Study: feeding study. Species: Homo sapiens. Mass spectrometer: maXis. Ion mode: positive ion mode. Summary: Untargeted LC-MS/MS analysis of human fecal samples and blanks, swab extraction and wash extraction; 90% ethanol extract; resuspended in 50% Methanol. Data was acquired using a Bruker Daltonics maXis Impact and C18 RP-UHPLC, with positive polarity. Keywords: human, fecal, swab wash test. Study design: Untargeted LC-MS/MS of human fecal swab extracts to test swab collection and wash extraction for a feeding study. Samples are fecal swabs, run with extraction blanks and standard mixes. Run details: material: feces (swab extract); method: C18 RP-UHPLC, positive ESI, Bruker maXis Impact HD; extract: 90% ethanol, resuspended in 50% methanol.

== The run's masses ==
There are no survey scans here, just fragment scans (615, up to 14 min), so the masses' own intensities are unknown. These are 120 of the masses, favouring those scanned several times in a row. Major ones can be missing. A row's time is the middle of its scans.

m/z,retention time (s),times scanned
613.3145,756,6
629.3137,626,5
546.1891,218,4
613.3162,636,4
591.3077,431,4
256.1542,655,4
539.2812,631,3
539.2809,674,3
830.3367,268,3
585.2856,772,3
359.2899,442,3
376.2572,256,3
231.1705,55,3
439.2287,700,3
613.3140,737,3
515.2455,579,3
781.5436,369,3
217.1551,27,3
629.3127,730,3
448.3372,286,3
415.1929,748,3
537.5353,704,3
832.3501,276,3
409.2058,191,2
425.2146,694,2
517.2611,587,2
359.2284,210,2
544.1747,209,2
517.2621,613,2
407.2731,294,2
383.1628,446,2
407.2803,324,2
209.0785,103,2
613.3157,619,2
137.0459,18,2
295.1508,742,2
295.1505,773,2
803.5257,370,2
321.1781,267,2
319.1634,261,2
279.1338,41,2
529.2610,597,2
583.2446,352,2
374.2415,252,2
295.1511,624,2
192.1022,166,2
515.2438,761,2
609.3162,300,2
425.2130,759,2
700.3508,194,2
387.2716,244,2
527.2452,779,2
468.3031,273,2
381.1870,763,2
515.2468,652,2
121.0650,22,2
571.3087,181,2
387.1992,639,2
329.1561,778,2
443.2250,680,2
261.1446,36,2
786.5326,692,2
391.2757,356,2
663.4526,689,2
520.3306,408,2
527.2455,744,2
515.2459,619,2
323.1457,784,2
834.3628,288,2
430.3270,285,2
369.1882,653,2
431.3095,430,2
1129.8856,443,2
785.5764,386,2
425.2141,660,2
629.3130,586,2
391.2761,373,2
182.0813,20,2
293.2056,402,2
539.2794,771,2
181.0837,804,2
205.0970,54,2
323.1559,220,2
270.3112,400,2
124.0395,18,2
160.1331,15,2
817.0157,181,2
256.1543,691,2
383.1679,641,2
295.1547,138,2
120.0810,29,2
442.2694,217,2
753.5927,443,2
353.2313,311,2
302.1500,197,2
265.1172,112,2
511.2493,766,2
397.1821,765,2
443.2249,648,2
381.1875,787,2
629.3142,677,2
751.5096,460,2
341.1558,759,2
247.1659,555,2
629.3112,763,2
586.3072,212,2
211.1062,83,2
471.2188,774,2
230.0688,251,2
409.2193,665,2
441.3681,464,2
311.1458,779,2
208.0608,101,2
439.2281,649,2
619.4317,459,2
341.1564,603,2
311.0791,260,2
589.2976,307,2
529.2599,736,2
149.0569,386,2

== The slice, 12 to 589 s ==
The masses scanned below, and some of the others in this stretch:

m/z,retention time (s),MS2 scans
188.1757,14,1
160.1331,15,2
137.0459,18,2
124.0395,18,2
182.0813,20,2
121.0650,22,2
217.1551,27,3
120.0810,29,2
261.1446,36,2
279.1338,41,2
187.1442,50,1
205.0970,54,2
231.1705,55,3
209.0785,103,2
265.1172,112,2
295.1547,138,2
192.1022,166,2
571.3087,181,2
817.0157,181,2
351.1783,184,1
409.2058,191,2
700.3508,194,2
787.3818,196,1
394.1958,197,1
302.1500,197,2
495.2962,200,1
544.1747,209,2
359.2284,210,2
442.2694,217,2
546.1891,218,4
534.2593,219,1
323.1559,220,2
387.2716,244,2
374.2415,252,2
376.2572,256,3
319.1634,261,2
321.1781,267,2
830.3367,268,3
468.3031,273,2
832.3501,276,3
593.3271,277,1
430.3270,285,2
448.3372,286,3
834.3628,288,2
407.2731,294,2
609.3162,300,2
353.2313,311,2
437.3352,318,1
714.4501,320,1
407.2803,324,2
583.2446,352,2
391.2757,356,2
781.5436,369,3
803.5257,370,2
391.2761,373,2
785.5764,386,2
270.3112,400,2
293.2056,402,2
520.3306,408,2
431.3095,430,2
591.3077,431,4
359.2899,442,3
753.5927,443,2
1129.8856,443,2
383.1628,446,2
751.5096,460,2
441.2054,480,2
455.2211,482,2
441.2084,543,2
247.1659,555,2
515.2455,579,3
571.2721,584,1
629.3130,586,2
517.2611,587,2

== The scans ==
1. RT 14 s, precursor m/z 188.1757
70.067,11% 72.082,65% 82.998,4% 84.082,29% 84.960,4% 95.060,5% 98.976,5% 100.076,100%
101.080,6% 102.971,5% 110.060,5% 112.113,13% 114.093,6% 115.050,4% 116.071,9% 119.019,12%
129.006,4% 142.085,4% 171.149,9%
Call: Fragment formulas: 100.076 C5H10NO+, 72.082 C4H10N+. [M+H]+ of C9H21N3O, probably N1-Acetylspermidine, CC(=O)NCCCNCCCCN. Class: Carboximidic acids and derivatives.
Chance of each structure for C9H21N3O [M+H]+:
  N1-Acetylspermidine, CC(=O)NCCCNCCCCN, p=80%
  none of these, p=20%

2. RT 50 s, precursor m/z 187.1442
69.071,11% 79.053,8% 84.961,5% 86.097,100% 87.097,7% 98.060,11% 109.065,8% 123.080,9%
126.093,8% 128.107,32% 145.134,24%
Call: Losses from the precursor: C2H2O to 145.134. Fragment formulas: 145.134 C7H17N2O+, 128.107 C7H14NO+, 109.065 C7H9O+, 98.060 C5H8NO+, 86.097 C5H12N+, 69.071 C5H9+. [M+H]+ of C9H18N2O2; best candidate, uncertain: N-(5-acetamidopentyl)acetamide, CC(=O)NCCCCCNC(C)=O. Class: Carboxylic acids and derivatives.
Chance of each structure for C9H18N2O2 [M+H]+:
  N-(5-acetamidopentyl)acetamide, CC(=O)NCCCCCNC(C)=O, p=51%
  none of these, p=49%

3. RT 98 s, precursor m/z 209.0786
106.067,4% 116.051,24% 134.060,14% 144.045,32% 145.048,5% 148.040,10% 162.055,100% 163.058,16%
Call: Ion formula probably C11H13O4+. The call may need more than this one scan. Much of the strong signal is not assigned to this ion.

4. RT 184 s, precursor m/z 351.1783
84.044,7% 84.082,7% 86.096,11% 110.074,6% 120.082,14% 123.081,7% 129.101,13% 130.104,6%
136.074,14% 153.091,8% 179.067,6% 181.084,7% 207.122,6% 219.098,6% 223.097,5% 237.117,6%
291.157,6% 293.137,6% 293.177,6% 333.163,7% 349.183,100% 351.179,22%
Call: Fragments with one fitting formula: 86.096 C5H12N+, 84.082 C5H10N+.

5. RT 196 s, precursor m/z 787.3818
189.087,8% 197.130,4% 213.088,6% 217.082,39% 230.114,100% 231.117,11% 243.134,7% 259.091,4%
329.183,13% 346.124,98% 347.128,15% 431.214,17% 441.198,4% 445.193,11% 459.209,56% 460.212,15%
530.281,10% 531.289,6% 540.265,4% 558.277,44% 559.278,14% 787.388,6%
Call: Likely formula C33H54N8O14 ([M+H]+, ion C33H55N8O14+).

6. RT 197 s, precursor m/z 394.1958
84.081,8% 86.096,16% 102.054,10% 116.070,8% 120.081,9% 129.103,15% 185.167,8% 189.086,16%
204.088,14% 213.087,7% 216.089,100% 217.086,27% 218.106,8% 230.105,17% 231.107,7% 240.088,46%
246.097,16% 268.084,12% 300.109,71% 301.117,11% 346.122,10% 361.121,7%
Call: [M+H]+ of C19H27N3O6; a weak lead is Glu-Val-Phe, CC(C)C(NC(=O)C(N)CCC(=O)O)C(=O)NC(Cc1ccccc1)C(=O)O or something close to it. This scan alone may not settle the call.
Chance of each structure for C19H27N3O6 [M+H]+:
  Glu-Val-Phe, CC(C)C(NC(=O)C(N)CCC(=O)O)C(=O)NC(Cc1ccccc1)C(=O)O, p=5%
  Glu-Phe-Val, CC(C)C(NC(=O)C(Cc1ccccc1)NC(=O)C(N)CCC(=O)O)C(=O)O, p=5%
  none of these, p=90%

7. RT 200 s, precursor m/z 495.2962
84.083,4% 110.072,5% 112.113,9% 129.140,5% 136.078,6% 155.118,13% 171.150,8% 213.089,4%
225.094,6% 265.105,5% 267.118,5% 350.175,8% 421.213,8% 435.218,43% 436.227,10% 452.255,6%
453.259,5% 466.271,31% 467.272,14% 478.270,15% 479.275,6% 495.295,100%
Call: Losses from the precursor: NH3 to 478.270, C3H9N to 436.227. Fragment formulas: 478.270 C28H36N3O4+, 466.271 C27H36N3O4+, 436.227 C25H30N3O4+, 155.118 C8H15N2O+. Likely formula C28H38N4O4 ([M+H]+, ion C28H39N4O4+).
Chance of each structure for C28H38N4O4 [M+H]+:
  O=C1CC2NCCCNCCCCN(CCCN1)C(=O)CCc1ccc(O)c(c1)Oc1ccc2cc1 (in silico), p=14%
  O=C1CC2NCCCNCCCCN(CCCN1)C(=O)C(Cc1ccc(O)cc1)c1cc2ccc1O (in silico), p=3%
  none of these, p=83%

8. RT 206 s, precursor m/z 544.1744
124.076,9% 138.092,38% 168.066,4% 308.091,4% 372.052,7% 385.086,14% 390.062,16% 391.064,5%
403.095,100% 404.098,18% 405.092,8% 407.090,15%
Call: Formula candidates: C26H30N3O8S+ 0.09.

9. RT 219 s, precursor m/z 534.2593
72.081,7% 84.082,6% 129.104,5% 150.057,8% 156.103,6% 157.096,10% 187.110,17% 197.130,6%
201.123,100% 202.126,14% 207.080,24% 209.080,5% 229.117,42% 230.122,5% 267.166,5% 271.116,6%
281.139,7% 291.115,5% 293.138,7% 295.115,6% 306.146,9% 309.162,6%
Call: Fragments with one fitting formula: 84.082 C5H10N+, 72.081 C4H10N+.

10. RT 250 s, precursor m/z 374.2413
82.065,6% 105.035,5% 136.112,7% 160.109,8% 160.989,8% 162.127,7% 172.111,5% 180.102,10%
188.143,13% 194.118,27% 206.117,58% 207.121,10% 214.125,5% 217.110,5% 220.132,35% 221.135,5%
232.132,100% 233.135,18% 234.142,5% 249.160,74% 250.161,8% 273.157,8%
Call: Fragment formulas: 249.160 C14H21N2O2+, 232.132 C14H18NO2+, 220.132 C13H18NO2+, 206.117 C12H16NO2+, 194.118 C11H16NO2+, 188.143 C13H18N+. Likely formula C21H31N3O3 ([M+H]+, ion C21H32N3O3+).

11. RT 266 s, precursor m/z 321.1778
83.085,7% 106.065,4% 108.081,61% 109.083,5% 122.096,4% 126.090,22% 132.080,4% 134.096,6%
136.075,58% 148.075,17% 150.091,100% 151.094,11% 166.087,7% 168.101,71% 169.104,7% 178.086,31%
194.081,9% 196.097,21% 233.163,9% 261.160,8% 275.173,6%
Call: Fragment formulas: 168.101 C9H14NO2+, 150.091 C9H12NO+, 136.075 C8H10NO+, 108.081 C7H10N+. Likely formula C17H24N2O4 ([M+H]+, ion C17H25N2O4+).

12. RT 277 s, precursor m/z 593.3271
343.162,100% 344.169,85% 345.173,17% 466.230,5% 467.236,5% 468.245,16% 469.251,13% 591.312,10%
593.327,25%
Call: Likely formula C33H44N4O6 ([M+H]+, ion C33H45N4O6+). Class: Tetrapyrroles and derivatives. This scan alone may not settle the call.
Chance of each structure for C33H44N4O6 [M+H]+:
  CCC1=C(C)C(=O)NC1CC1=NC(=Cc2[nH]c(CC3NC(=O)C(CC)C3C)c(C)c2CCC(=O)O)C(CCC(=O)O)=C1C (in silico), p=9%
  CCC=C(C)C(Cc1[nH]c(C=C2N=C(CC3NC(=O)C(C)=C3CC)C(C)=C2CCC(=O)O)c(CCC(=O)O)c1C)NC=O, p=3%
  none of these, p=88%

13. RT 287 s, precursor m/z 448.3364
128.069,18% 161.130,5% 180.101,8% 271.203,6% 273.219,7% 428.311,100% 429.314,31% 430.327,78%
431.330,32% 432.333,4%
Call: Losses from the precursor: H2O to 430.327.

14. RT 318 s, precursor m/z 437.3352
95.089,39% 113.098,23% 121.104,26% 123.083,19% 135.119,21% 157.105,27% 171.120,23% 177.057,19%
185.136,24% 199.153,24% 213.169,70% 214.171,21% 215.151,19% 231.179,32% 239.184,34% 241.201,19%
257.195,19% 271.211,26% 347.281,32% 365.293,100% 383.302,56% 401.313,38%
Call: Losses from the precursor: 2 H2O to 401.313, 3 H2O to 383.302. Fragments with one fitting formula: 135.119 C10H15+, 113.098 C7H13O+.

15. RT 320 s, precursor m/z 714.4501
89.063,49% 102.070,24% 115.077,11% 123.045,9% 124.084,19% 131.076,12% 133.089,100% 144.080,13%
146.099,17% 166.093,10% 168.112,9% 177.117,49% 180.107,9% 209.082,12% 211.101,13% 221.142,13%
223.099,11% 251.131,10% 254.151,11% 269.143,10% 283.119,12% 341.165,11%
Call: Fragments with one fitting formula: 115.077 C6H11O2+.

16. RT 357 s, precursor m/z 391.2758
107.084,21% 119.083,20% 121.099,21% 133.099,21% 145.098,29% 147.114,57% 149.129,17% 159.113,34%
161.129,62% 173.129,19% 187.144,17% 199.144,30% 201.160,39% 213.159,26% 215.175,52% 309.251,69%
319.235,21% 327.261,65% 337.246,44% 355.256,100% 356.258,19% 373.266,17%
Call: Losses from the precursor: H2O to 373.266, 2 H2O to 355.256, 3 H2O to 337.246, CH2O2 + H2O to 327.261.

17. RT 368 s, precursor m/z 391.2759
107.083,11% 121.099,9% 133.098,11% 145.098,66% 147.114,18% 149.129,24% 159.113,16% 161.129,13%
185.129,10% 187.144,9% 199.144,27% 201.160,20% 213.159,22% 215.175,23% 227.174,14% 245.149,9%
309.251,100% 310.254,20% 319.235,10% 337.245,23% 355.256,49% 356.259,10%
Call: Losses from the precursor: 2 H2O to 355.256, 3 H2O to 337.245.

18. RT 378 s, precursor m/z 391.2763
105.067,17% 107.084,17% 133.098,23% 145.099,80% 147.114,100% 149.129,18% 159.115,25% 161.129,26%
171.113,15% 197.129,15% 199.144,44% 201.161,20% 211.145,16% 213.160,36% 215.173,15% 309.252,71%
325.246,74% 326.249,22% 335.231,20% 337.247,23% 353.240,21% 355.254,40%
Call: Losses from the precursor: 2 H2O to 355.254, 3 H2O to 337.247.

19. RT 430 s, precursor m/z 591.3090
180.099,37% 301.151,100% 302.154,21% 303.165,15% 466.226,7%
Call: Ion formula probably C33H41N4O6+. The selected precursor is its M+2 isotope peak.

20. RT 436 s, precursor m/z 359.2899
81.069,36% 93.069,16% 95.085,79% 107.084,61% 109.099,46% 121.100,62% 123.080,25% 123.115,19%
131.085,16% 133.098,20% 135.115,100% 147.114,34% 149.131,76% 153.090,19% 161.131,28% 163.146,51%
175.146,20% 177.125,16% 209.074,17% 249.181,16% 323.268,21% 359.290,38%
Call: Losses from the precursor: 2 H2O to 323.268. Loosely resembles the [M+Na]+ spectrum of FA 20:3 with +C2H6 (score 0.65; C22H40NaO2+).

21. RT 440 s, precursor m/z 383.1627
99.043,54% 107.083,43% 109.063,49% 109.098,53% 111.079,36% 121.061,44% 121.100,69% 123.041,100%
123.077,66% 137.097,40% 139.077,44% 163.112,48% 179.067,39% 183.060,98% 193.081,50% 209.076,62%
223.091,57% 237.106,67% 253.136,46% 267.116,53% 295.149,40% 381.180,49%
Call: Not annotated.

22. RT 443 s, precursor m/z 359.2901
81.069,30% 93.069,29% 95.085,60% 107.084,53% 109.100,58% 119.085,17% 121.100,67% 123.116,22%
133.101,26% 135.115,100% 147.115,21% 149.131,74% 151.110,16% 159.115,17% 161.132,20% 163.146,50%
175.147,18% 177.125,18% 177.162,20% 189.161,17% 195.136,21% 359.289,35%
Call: Fragment formulas: 135.115 C10H15+, 121.100 C9H13+, 109.100 C8H13+, 107.084 C8H11+, 95.085 C7H11+, 81.069 C6H9+. Likely Lithocholic acid, CC(CCC(=O)O)C1CCC2C3CCC4CC(O)CCC4(C)C3CCC12C or a close isomer (C24H40O3, [M+H-H2O]+). Class: Steroids and steroid derivatives.
Chance of each structure for C24H40O3 [M+H-H2O]+:
  Lithocholic acid, CC(CCC(=O)O)C1CCC2C3CCC4CC(O)CCC4(C)C3CCC12C, p=48%
  CC(CCC(=O)O)C1CCC2C3CCC4CCCC(O)C4(C)C3CCC12C, p=4%
  7alpha-Hydroxy-5beta-cholan-24-oic Acid, CC(CCC(=O)O)C1CCC2C3C(O)CC4CCCCC4(C)C3CCC12C, p=3%
  none of these, p=45%

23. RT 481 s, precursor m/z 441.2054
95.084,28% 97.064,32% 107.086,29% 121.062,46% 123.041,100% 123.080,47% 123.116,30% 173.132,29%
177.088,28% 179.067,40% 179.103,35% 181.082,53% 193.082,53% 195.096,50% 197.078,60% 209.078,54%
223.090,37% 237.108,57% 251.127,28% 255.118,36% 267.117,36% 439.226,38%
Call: Likely formula C20H34O9 ([M+Na]+, ion C20H34NaO9+). This scan alone may not settle the call.

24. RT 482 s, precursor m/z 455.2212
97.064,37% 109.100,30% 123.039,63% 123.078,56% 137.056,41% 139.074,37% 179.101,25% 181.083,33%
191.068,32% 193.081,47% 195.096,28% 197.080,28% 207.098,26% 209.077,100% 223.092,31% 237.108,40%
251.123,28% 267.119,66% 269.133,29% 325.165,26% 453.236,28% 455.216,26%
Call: Likely formula C21H36O9 ([M+Na]+, ion C21H36NaO9+). This scan alone may not settle the call.

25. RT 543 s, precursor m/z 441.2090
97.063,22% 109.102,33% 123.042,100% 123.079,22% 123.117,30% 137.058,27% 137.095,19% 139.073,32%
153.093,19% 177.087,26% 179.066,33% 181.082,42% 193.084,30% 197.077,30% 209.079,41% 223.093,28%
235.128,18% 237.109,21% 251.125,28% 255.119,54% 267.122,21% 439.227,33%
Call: Fragments with one fitting formula: 109.102 C8H13+.

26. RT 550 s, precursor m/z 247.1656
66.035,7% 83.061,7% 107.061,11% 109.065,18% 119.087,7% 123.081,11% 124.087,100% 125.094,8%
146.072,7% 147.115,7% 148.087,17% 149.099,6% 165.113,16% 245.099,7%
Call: Assigned product ions: 148.087 C8H10N3+, 124.087 C6H10N3+. Ion formula probably C12H19N6+.

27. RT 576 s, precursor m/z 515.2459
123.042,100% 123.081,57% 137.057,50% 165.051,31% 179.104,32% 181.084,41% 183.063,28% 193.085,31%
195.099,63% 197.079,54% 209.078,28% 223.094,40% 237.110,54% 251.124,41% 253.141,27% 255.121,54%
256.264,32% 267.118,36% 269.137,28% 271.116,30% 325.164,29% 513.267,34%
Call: Ion formula probably C21H35N6O9+. The call may need more than this one scan.

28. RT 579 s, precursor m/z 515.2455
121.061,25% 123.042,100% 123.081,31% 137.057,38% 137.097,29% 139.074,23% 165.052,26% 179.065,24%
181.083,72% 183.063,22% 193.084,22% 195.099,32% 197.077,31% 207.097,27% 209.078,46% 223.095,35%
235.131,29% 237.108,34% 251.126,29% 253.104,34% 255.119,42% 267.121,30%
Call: Ion formula probably C21H35N6O9+. The call may need more than this one scan.

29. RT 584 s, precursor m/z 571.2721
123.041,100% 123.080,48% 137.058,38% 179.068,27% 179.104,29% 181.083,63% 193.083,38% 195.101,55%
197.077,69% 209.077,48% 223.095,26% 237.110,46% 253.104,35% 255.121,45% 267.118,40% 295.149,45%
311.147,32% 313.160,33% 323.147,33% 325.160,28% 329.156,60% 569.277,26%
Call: Formula candidates: C26H44NaO12+ 0.13.

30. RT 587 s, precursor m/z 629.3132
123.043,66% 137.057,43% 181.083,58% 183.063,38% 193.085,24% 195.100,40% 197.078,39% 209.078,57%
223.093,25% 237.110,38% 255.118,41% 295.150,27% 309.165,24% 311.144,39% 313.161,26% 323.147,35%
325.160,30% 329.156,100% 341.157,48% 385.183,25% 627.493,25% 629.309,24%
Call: Formula candidates: C29H50NaO13+ 0.11.

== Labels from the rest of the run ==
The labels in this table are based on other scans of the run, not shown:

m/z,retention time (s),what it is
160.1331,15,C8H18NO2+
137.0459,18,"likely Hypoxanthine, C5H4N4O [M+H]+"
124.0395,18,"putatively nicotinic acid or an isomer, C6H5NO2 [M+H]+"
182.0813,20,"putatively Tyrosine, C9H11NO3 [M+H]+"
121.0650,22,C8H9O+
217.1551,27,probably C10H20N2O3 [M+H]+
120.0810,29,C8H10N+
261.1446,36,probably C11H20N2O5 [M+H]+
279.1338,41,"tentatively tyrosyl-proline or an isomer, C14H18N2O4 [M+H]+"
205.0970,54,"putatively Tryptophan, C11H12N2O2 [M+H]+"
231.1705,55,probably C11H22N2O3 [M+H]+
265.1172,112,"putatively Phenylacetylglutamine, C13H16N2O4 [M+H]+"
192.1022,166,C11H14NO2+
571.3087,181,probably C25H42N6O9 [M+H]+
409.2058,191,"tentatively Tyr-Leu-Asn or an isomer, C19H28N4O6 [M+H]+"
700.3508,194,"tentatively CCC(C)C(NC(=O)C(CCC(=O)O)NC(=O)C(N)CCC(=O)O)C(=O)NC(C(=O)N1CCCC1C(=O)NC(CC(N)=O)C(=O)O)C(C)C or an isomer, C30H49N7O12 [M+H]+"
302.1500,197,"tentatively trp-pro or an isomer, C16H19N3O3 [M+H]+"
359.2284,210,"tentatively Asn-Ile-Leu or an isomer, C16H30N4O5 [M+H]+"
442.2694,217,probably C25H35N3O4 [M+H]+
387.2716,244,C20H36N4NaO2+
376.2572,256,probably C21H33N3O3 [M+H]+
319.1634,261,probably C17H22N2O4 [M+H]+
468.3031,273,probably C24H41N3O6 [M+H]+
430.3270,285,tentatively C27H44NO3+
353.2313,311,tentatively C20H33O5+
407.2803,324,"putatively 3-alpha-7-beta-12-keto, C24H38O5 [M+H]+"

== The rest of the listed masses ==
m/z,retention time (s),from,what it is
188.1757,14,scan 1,"likely N1-Acetylspermidine, C9H21N3O [M+H]+"
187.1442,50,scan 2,"tentatively N-(5-acetamidopentyl)acetamide, C9H18N2O2 [M+H]+"
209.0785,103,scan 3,tentatively C11H13O4+ (the spectrum may be mixed)
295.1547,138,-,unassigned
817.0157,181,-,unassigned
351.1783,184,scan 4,unassigned
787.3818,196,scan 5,probably C33H54N8O14 [M+H]+
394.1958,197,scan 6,"tentatively Glu-Val-Phe or an isomer, C19H27N3O6 [M+H]+"
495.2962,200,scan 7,probably C28H38N4O4 [M+H]+
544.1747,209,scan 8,unassigned
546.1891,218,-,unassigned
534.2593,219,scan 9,unassigned
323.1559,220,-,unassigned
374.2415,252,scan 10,probably C21H31N3O3 [M+H]+
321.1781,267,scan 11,probably C17H24N2O4 [M+H]+
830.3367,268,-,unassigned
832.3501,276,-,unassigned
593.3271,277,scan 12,probably C33H44N4O6 [M+H]+
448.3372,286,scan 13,unassigned
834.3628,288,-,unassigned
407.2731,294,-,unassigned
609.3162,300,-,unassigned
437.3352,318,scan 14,unassigned
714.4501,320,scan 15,unassigned
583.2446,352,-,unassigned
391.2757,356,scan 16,unassigned
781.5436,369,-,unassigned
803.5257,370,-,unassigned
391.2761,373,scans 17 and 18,unassigned
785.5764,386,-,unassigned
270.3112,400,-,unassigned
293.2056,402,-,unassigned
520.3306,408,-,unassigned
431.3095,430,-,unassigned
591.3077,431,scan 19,perhaps an isotope peak of C33H41N4O6+
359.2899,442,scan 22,"likely Lithocholic acid or an isomer, C24H40O3 [M+H-H2O]+"
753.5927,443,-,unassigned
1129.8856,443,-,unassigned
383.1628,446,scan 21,unassigned
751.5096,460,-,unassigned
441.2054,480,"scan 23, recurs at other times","probably C20H34O9 [M+Na]+ (perhaps background, or a peak's tail)"
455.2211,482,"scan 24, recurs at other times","probably C21H36O9 [M+Na]+ (perhaps background, or a peak's tail)"
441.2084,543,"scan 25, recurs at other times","unassigned (perhaps background, or a peak's tail)"
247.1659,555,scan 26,tentatively C12H19N6+
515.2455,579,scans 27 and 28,tentatively C21H35N6O9+
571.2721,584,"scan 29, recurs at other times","unassigned (perhaps background, or a peak's tail)"
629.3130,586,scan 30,unassigned
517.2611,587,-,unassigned